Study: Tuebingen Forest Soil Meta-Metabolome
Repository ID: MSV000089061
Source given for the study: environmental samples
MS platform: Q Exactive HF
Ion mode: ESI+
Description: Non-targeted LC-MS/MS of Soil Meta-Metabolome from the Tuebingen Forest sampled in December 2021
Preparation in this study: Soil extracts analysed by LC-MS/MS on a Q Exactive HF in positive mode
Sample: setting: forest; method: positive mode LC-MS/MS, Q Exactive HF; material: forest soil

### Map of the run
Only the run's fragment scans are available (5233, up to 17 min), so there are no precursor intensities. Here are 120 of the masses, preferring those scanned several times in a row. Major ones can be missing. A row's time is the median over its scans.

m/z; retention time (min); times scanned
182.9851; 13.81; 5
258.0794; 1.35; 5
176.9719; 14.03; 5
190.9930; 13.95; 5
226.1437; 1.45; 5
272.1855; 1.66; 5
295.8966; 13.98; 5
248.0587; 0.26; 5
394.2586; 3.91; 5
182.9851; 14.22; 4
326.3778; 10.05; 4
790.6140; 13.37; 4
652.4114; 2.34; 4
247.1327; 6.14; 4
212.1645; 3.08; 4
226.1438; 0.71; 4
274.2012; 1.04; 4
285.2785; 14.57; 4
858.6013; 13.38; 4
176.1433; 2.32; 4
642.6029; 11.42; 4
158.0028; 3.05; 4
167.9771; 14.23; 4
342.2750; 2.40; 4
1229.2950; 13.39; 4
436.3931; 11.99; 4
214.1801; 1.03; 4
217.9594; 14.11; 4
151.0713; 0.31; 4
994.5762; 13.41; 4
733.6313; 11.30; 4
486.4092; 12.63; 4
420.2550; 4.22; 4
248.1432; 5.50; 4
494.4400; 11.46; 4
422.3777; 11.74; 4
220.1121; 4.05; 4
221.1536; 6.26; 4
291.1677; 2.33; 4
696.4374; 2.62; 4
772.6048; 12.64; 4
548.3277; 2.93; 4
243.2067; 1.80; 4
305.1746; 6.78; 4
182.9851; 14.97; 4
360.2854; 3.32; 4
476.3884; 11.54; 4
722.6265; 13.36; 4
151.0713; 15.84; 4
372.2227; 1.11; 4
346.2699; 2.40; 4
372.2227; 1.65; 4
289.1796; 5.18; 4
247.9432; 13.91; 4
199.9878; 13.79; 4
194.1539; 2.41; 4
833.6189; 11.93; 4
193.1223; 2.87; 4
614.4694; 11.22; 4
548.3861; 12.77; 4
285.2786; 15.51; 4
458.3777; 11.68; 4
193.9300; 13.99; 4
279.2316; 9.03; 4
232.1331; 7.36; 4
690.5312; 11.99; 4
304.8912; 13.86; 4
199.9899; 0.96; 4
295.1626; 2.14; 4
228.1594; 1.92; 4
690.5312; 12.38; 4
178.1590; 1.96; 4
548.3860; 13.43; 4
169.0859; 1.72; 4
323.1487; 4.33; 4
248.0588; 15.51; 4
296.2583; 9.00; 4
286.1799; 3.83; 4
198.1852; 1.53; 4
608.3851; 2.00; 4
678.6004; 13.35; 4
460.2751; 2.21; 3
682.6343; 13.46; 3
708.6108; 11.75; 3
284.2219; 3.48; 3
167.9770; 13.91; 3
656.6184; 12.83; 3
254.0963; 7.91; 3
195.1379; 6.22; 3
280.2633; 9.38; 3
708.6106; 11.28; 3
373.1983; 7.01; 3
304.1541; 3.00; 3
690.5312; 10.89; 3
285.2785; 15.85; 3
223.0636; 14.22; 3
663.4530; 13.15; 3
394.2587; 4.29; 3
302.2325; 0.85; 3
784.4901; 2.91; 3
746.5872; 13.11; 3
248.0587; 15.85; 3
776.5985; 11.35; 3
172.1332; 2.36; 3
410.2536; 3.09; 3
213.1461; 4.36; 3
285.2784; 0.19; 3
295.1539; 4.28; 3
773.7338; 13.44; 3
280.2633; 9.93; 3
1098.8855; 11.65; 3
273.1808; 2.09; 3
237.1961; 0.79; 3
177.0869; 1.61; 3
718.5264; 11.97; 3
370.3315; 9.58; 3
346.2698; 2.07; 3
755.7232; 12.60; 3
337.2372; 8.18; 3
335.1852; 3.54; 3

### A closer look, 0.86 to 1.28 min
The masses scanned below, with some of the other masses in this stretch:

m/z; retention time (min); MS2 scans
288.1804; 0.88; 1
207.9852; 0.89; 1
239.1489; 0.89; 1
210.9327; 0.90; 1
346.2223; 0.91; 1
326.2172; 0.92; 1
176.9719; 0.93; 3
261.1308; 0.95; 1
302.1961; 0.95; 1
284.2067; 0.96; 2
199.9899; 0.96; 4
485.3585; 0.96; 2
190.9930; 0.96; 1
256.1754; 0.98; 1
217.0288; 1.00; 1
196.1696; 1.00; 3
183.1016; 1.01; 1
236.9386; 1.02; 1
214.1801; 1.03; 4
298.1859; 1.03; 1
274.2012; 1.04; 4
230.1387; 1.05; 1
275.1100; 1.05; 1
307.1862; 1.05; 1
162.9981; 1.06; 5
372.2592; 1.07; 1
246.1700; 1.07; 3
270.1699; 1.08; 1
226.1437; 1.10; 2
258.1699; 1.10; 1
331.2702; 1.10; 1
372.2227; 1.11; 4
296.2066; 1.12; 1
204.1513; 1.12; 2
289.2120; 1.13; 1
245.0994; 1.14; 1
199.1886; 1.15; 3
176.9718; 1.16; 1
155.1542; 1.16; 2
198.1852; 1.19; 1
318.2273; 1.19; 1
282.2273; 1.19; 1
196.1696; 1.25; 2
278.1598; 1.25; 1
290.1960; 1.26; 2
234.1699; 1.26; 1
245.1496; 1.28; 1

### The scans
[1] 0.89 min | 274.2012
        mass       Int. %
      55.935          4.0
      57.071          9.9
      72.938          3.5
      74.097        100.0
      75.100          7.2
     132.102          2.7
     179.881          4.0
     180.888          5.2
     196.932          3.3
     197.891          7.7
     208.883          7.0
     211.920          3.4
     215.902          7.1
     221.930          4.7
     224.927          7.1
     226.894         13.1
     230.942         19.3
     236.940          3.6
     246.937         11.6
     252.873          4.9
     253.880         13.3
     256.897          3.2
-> Composition C14H28NO4+; not identified further.
Annotated peaks:
- 57.071: C4H9+

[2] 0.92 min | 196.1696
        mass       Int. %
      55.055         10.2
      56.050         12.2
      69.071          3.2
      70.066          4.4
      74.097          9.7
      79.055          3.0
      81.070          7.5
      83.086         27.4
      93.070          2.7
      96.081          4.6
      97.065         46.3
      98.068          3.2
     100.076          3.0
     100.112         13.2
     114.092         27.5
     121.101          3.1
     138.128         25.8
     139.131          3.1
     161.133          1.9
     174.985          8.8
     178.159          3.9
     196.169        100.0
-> Composition C12H22NO+; not identified further.
Annotated peaks:
- 196.169: C12H22NO+ (precursor)
- 178.159: C12H20N+ (loss of H2O)
- 161.133: C12H17+ (loss of H2O + NH3)
- 138.128: C9H16N+ (loss of C3H6O)
- 114.092: C6H12NO+ (loss of C6H10)
- 100.112: C6H14N+ (loss of C6H8O)
- 100.076: C5H10NO+ (loss of C7H12)
- 97.065: C6H9O+ (loss of C6H13N)
- 96.081: C6H10N+
- 93.070: C7H9+
- 83.086: C6H11+
- 81.070: C6H9+
- 79.055: C6H7+
- 74.097: C4H12N+
- 70.066: C4H8N+
- 69.071: C5H9+
- 56.050: C3H6N+
- 55.055: C4H7+

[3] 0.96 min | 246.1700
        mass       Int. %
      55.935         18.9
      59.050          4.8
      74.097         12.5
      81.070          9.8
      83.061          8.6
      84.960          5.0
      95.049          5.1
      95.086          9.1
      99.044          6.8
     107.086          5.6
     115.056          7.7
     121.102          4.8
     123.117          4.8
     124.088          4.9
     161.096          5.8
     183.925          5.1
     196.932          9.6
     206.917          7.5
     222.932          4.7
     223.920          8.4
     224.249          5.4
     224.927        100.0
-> C12H24NO4+; most likely C12H20O4 as [M+NH4]+. No structure assigned. Much of the strong signal is not assigned to this ion.

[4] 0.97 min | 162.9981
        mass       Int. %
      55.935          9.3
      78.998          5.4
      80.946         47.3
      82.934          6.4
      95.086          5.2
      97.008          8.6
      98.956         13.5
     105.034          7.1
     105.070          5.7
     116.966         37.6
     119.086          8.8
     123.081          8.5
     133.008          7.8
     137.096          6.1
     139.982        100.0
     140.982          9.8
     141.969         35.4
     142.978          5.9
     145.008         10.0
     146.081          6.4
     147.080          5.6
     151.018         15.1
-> Reads as inorganic or metal-containing ion. This scan alone may not settle the call.

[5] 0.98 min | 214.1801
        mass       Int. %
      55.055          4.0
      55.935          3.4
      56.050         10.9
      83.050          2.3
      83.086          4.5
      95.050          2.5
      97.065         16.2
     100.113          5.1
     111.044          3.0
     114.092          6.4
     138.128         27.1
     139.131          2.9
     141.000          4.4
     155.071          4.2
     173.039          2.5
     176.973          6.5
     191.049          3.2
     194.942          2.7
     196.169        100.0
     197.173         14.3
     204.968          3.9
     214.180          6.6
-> C12H24NO2+; most likely C12H23NO2 as [M+H]+. No structure assigned.
Annotated peaks:
- 214.180: C12H24NO2+ (precursor)
- 196.169: C12H22NO+ (loss of H2O)
- 138.128: C9H16N+ (loss of C3H8O2)
- 114.092: C6H12NO+
- 100.113: C6H14N+
- 97.065: C6H9O+
- 83.086: C6H11+
- 56.050: C3H6N+

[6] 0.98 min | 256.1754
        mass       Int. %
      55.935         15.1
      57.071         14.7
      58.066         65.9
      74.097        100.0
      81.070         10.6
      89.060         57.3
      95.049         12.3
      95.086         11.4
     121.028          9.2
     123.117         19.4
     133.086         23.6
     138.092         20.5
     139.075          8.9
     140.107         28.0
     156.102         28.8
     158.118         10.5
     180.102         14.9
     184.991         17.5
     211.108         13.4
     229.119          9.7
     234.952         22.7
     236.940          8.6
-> Tentative composition C10H26NO6+.
Annotated peaks:
- 158.118: C8H16NO2+
- 156.102: C8H14NO2+
- 139.075: C8H11O2+
- 123.117: C9H15+
- 95.086: C7H11+
- 95.049: C6H7O+
- 89.060: C4H9O2+
- 81.070: C6H9+
- 57.071: C4H9+

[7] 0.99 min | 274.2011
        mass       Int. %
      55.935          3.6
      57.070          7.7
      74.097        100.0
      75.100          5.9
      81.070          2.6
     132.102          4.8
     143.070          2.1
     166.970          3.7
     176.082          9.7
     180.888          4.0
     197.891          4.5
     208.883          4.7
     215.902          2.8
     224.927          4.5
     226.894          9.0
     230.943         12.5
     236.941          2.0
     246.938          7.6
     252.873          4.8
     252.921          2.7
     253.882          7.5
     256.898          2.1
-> Composition C14H28NO4+; not identified further.
Annotated peaks:
- 57.070: C4H9+

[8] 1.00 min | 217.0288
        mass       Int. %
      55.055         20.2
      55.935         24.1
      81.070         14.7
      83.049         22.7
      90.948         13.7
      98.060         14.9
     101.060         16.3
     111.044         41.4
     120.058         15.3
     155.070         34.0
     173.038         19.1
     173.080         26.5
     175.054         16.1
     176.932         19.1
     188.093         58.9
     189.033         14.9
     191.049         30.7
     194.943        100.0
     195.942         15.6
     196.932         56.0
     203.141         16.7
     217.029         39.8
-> Mass differences fit CO to 189.033, CO2 to 173.038. By mass alone: 111.044 C6H7O2+, 101.060 C5H9O2+, 98.060 C5H8NO+, 83.049 C5H7O+, 81.070 C6H9+, 55.055 C4H7+.

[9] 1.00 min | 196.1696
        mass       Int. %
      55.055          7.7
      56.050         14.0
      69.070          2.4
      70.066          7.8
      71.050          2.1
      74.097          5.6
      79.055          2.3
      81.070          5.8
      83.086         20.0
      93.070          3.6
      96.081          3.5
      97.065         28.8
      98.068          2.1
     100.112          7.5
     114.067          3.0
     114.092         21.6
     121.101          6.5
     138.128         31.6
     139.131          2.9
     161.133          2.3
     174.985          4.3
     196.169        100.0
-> Elutes with scan 5, and the two masses fit one molecule, C12H23NO2, as [M+H]+ there and [M+H-H2O]+ here. That would make the ion C12H22NO+.
Annotated peaks:
- 196.169: C12H22NO+ (precursor)
- 161.133: C12H17+ (loss of H2O + NH3)
- 138.128: C9H16N+ (loss of C3H6O)
- 114.092: C6H12NO+ (loss of C6H10)
- 100.112: C6H14N+ (loss of C6H8O)
- 97.065: C6H9O+ (loss of C6H13N)
- 96.081: C6H10N+
- 93.070: C7H9+
- 83.086: C6H11+
- 81.070: C6H9+
- 79.055: C6H7+
- 74.097: C4H12N+
- 71.050: C4H7O+
- 70.066: C4H8N+
- 69.070: C5H9+
- 56.050: C3H6N+
- 55.055: C4H7+

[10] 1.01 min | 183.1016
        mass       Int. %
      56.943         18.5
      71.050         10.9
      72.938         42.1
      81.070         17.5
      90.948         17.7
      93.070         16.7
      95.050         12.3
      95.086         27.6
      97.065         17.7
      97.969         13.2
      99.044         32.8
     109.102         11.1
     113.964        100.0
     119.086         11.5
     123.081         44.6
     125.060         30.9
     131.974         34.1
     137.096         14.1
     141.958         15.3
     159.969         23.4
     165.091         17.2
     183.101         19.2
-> Tentative composition C10H15O3+.
Annotated peaks:
- 183.101: C10H15O3+ (precursor)
- 165.091: C10H13O2+ (loss of H2O)
- 137.096: C9H13O+ (loss of CH2O2)
- 125.060: C7H9O2+ (loss of C3H6O)
- 123.081: C8H11O+ (loss of C2H4O2)
- 119.086: C9H11+ (loss of CH2O2 + H2O)
- 109.102: C8H13+ (loss of C2H2O3)
- 99.044: C5H7O2+ (loss of C5H8O)
- 97.065: C6H9O+ (loss of C4H6O2)
- 95.086: C7H11+ (loss of C3H4O3)
- 95.050: C6H7O+ (loss of C4H8O2)
- 93.070: C7H9+ (loss of C3H6O3)
- 81.070: C6H9+
- 71.050: C4H7O+

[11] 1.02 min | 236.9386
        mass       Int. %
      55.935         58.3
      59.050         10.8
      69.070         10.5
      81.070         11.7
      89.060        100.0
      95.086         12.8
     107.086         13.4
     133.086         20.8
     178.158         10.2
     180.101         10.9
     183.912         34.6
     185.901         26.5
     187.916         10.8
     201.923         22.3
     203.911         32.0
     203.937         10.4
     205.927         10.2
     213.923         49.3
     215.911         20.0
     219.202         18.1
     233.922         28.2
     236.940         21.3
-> Reads as inorganic or metal-containing ion. This scan alone may not settle the call.

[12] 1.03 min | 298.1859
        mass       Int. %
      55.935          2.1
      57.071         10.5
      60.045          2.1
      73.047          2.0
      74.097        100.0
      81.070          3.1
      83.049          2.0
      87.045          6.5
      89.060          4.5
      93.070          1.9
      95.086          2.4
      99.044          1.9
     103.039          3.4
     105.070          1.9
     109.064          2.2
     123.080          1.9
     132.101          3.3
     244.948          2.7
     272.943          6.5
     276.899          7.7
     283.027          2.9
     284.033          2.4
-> Tentative composition C12H28NO7+.
Annotated peaks:
- 89.060: C4H9O2+
- 87.045: C4H7O2+
- 57.071: C4H9+

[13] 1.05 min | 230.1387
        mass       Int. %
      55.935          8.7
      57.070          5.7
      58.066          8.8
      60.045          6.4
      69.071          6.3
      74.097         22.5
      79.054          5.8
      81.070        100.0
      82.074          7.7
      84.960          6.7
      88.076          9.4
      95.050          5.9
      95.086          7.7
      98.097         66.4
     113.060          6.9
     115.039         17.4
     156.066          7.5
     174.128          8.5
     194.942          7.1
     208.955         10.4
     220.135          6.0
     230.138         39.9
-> Composition C11H20NO4+; not identified further.
Annotated peaks:
- 230.138: C11H20NO4+ (precursor)
- 156.066: C7H10NO3+ (loss of C4H10O)
- 115.039: C5H7O3+
- 113.060: C6H9O2+
- 98.097: C6H12N+
- 95.086: C7H11+
- 95.050: C6H7O+
- 88.076: C4H10NO+
- 81.070: C6H9+
- 79.054: C6H7+
- 74.097: C4H12N+
- 69.071: C5H9+
- 60.045: C2H6NO+
- 58.066: C3H8N+
- 57.070: C4H9+

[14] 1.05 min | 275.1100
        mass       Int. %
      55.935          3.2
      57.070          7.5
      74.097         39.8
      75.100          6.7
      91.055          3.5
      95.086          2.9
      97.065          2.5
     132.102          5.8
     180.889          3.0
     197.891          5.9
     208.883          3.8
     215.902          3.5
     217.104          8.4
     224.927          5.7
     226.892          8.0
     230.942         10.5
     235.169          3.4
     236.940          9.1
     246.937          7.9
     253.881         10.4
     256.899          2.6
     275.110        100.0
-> By mass alone: 132.102 C6H14NO2+, 97.065 C6H9O+, 95.086 C7H11+, 91.055 C7H7+, 57.070 C4H9+.

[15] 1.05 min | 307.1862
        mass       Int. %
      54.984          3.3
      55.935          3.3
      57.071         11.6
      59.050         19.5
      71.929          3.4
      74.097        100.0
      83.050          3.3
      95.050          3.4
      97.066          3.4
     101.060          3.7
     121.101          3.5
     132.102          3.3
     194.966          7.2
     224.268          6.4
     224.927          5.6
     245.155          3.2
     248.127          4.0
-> By mass alone: 74.097 C4H12N+. Candidate ion formulas, none certain: C13H27N2O6+, score 0.26.

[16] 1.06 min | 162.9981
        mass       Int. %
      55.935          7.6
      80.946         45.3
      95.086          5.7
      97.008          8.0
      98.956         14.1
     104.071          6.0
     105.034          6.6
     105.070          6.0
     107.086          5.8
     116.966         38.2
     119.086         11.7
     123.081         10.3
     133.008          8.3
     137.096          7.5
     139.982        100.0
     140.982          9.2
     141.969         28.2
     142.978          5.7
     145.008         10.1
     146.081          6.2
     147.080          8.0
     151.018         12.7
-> Reads as inorganic or metal-containing ion. This scan alone may not settle the call.

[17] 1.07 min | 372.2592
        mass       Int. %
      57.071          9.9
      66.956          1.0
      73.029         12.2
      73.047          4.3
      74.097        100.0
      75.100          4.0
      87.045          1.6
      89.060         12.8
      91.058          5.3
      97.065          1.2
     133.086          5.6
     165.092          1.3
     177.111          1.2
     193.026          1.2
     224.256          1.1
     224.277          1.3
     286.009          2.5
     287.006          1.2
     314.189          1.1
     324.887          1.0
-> By mass alone: 89.060 C4H9O2+, 74.097 C4H12N+, 73.029 C3H5O2+.

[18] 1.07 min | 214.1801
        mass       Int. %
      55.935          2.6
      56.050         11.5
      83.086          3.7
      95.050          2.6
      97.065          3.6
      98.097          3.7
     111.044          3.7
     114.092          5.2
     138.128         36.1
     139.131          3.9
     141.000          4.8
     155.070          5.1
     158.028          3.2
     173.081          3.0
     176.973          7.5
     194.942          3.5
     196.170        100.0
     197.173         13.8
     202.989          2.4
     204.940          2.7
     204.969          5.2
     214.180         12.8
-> C12H24NO2+; most likely C12H23NO2 as [M+H]+. No structure assigned.
Annotated peaks:
- 214.180: C12H24NO2+ (precursor)
- 196.170: C12H22NO+ (loss of H2O)
- 138.128: C9H16N+ (loss of C3H8O2)
- 114.092: C6H12NO+
- 56.050: C3H6N+

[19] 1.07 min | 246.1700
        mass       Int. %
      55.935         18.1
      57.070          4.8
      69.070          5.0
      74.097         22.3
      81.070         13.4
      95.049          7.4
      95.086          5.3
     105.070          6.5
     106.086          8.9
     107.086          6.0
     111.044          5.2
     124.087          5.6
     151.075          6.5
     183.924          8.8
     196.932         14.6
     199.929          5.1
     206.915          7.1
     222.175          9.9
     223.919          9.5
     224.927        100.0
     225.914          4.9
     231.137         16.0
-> Composition C12H24NO4+; not identified further. Much of the strong signal is not assigned to this ion.

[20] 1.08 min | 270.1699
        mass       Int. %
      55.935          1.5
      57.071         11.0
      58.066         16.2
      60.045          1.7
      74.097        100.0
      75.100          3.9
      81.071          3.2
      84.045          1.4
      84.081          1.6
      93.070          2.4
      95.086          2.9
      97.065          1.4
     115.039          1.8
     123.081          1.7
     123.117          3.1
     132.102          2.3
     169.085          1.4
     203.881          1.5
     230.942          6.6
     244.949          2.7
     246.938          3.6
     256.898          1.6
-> Composition C14H24NO4+; not identified further.
Annotated peaks:
- 74.097: C4H12N+
- 58.066: C3H8N+
- 57.071: C4H9+

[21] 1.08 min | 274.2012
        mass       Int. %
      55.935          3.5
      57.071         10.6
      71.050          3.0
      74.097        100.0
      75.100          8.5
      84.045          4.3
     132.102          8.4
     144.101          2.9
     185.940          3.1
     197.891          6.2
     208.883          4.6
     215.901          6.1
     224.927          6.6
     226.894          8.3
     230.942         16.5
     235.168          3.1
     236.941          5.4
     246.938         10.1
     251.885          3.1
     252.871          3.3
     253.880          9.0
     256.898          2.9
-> Composition C14H28NO4+; not identified further.
Annotated peaks:
- 57.071: C4H9+

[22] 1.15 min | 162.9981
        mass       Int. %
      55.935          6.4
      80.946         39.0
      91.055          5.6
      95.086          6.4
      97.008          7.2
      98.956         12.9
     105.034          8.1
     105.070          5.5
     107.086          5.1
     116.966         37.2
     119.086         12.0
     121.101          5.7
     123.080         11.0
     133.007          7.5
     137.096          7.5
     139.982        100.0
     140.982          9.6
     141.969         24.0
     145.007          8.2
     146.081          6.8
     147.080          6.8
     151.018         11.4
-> Reads as inorganic or metal-containing ion. This scan alone may not settle the call.

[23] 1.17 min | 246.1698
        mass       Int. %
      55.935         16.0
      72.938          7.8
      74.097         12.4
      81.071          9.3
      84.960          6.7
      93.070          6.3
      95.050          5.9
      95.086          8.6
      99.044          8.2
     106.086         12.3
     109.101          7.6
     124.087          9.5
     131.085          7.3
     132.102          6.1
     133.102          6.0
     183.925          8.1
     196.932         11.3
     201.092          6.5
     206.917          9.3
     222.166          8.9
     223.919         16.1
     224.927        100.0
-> C12H24NO4+; most likely C12H20O4 as [M+NH4]+. No structure assigned. Much of the strong signal is not assigned to this ion.

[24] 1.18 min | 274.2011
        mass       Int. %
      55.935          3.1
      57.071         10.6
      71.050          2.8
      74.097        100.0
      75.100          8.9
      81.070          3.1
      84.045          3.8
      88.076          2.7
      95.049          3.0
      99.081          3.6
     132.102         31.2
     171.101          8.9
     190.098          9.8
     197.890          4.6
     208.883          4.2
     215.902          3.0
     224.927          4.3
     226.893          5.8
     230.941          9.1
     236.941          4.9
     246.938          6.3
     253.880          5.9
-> Composition C14H28NO4+; not identified further.
Annotated peaks:
- 171.101: C9H15O3+
- 57.071: C4H9+

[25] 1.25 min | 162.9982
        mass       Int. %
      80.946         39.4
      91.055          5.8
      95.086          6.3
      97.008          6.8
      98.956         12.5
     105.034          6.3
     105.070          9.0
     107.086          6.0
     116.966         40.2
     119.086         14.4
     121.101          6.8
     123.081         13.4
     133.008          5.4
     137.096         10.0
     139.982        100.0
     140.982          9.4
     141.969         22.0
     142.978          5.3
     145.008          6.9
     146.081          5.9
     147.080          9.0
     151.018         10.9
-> Reads as inorganic or metal-containing ion. This scan alone may not settle the call.

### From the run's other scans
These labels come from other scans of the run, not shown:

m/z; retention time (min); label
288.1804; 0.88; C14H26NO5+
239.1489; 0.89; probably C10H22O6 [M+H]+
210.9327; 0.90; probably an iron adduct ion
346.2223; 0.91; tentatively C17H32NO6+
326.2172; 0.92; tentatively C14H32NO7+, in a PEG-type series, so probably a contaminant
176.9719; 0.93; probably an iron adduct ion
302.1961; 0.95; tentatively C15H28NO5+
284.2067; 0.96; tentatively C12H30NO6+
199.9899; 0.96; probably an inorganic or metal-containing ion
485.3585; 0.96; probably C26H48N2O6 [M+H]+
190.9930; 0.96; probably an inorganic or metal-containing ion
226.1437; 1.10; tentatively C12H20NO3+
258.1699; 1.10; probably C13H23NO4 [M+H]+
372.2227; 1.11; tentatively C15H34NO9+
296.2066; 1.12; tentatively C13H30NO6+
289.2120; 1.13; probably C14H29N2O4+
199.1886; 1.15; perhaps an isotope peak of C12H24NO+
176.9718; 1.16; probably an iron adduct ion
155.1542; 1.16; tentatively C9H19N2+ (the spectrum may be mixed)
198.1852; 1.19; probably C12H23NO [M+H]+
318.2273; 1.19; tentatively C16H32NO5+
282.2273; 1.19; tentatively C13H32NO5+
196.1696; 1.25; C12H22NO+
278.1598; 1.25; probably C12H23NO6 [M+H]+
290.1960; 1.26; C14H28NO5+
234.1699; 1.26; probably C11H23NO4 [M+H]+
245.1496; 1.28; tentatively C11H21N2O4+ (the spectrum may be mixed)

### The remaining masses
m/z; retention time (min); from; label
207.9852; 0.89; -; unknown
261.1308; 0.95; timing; probably [M+Na]+ of the molecule that gives 239.1489 (C10H22O6)
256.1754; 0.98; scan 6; tentatively C10H26NO6+, in a PEG-type series, so probably a contaminant
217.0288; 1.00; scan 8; unknown
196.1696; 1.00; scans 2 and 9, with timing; probably [M+H-H2O]+ of the molecule that gives 214.1801 (C12H23NO2)
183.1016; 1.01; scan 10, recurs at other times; tentatively C10H15O3+ (perhaps background, or a peak's tail)
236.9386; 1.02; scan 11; probably an inorganic or metal-containing ion
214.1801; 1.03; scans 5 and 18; probably C12H23NO2 [M+H]+
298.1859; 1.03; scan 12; tentatively C12H28NO7+
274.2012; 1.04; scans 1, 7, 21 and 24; C14H28NO4+
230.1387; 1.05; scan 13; C11H20NO4+
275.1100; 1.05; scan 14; unknown
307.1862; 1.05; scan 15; unknown
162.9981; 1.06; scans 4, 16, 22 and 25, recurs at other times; probably an inorganic or metal-containing ion (perhaps background, or a peak's tail)
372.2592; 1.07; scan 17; unknown
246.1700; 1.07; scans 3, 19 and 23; probably C12H20O4 [M+NH4]+ (the spectrum may be mixed)
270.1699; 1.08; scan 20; C14H24NO4+
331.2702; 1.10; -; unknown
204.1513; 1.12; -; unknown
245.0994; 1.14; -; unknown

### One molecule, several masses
- At 0.89 min, 2 masses probably come from one molecule, C10H22O6: 239.1489 [M+H]+ and 261.1308 [M+Na]+.
- At 1.03 min, 2 masses probably come from one molecule, C12H23NO2: 214.1801 [M+H]+ and 196.1696 [M+H-H2O]+.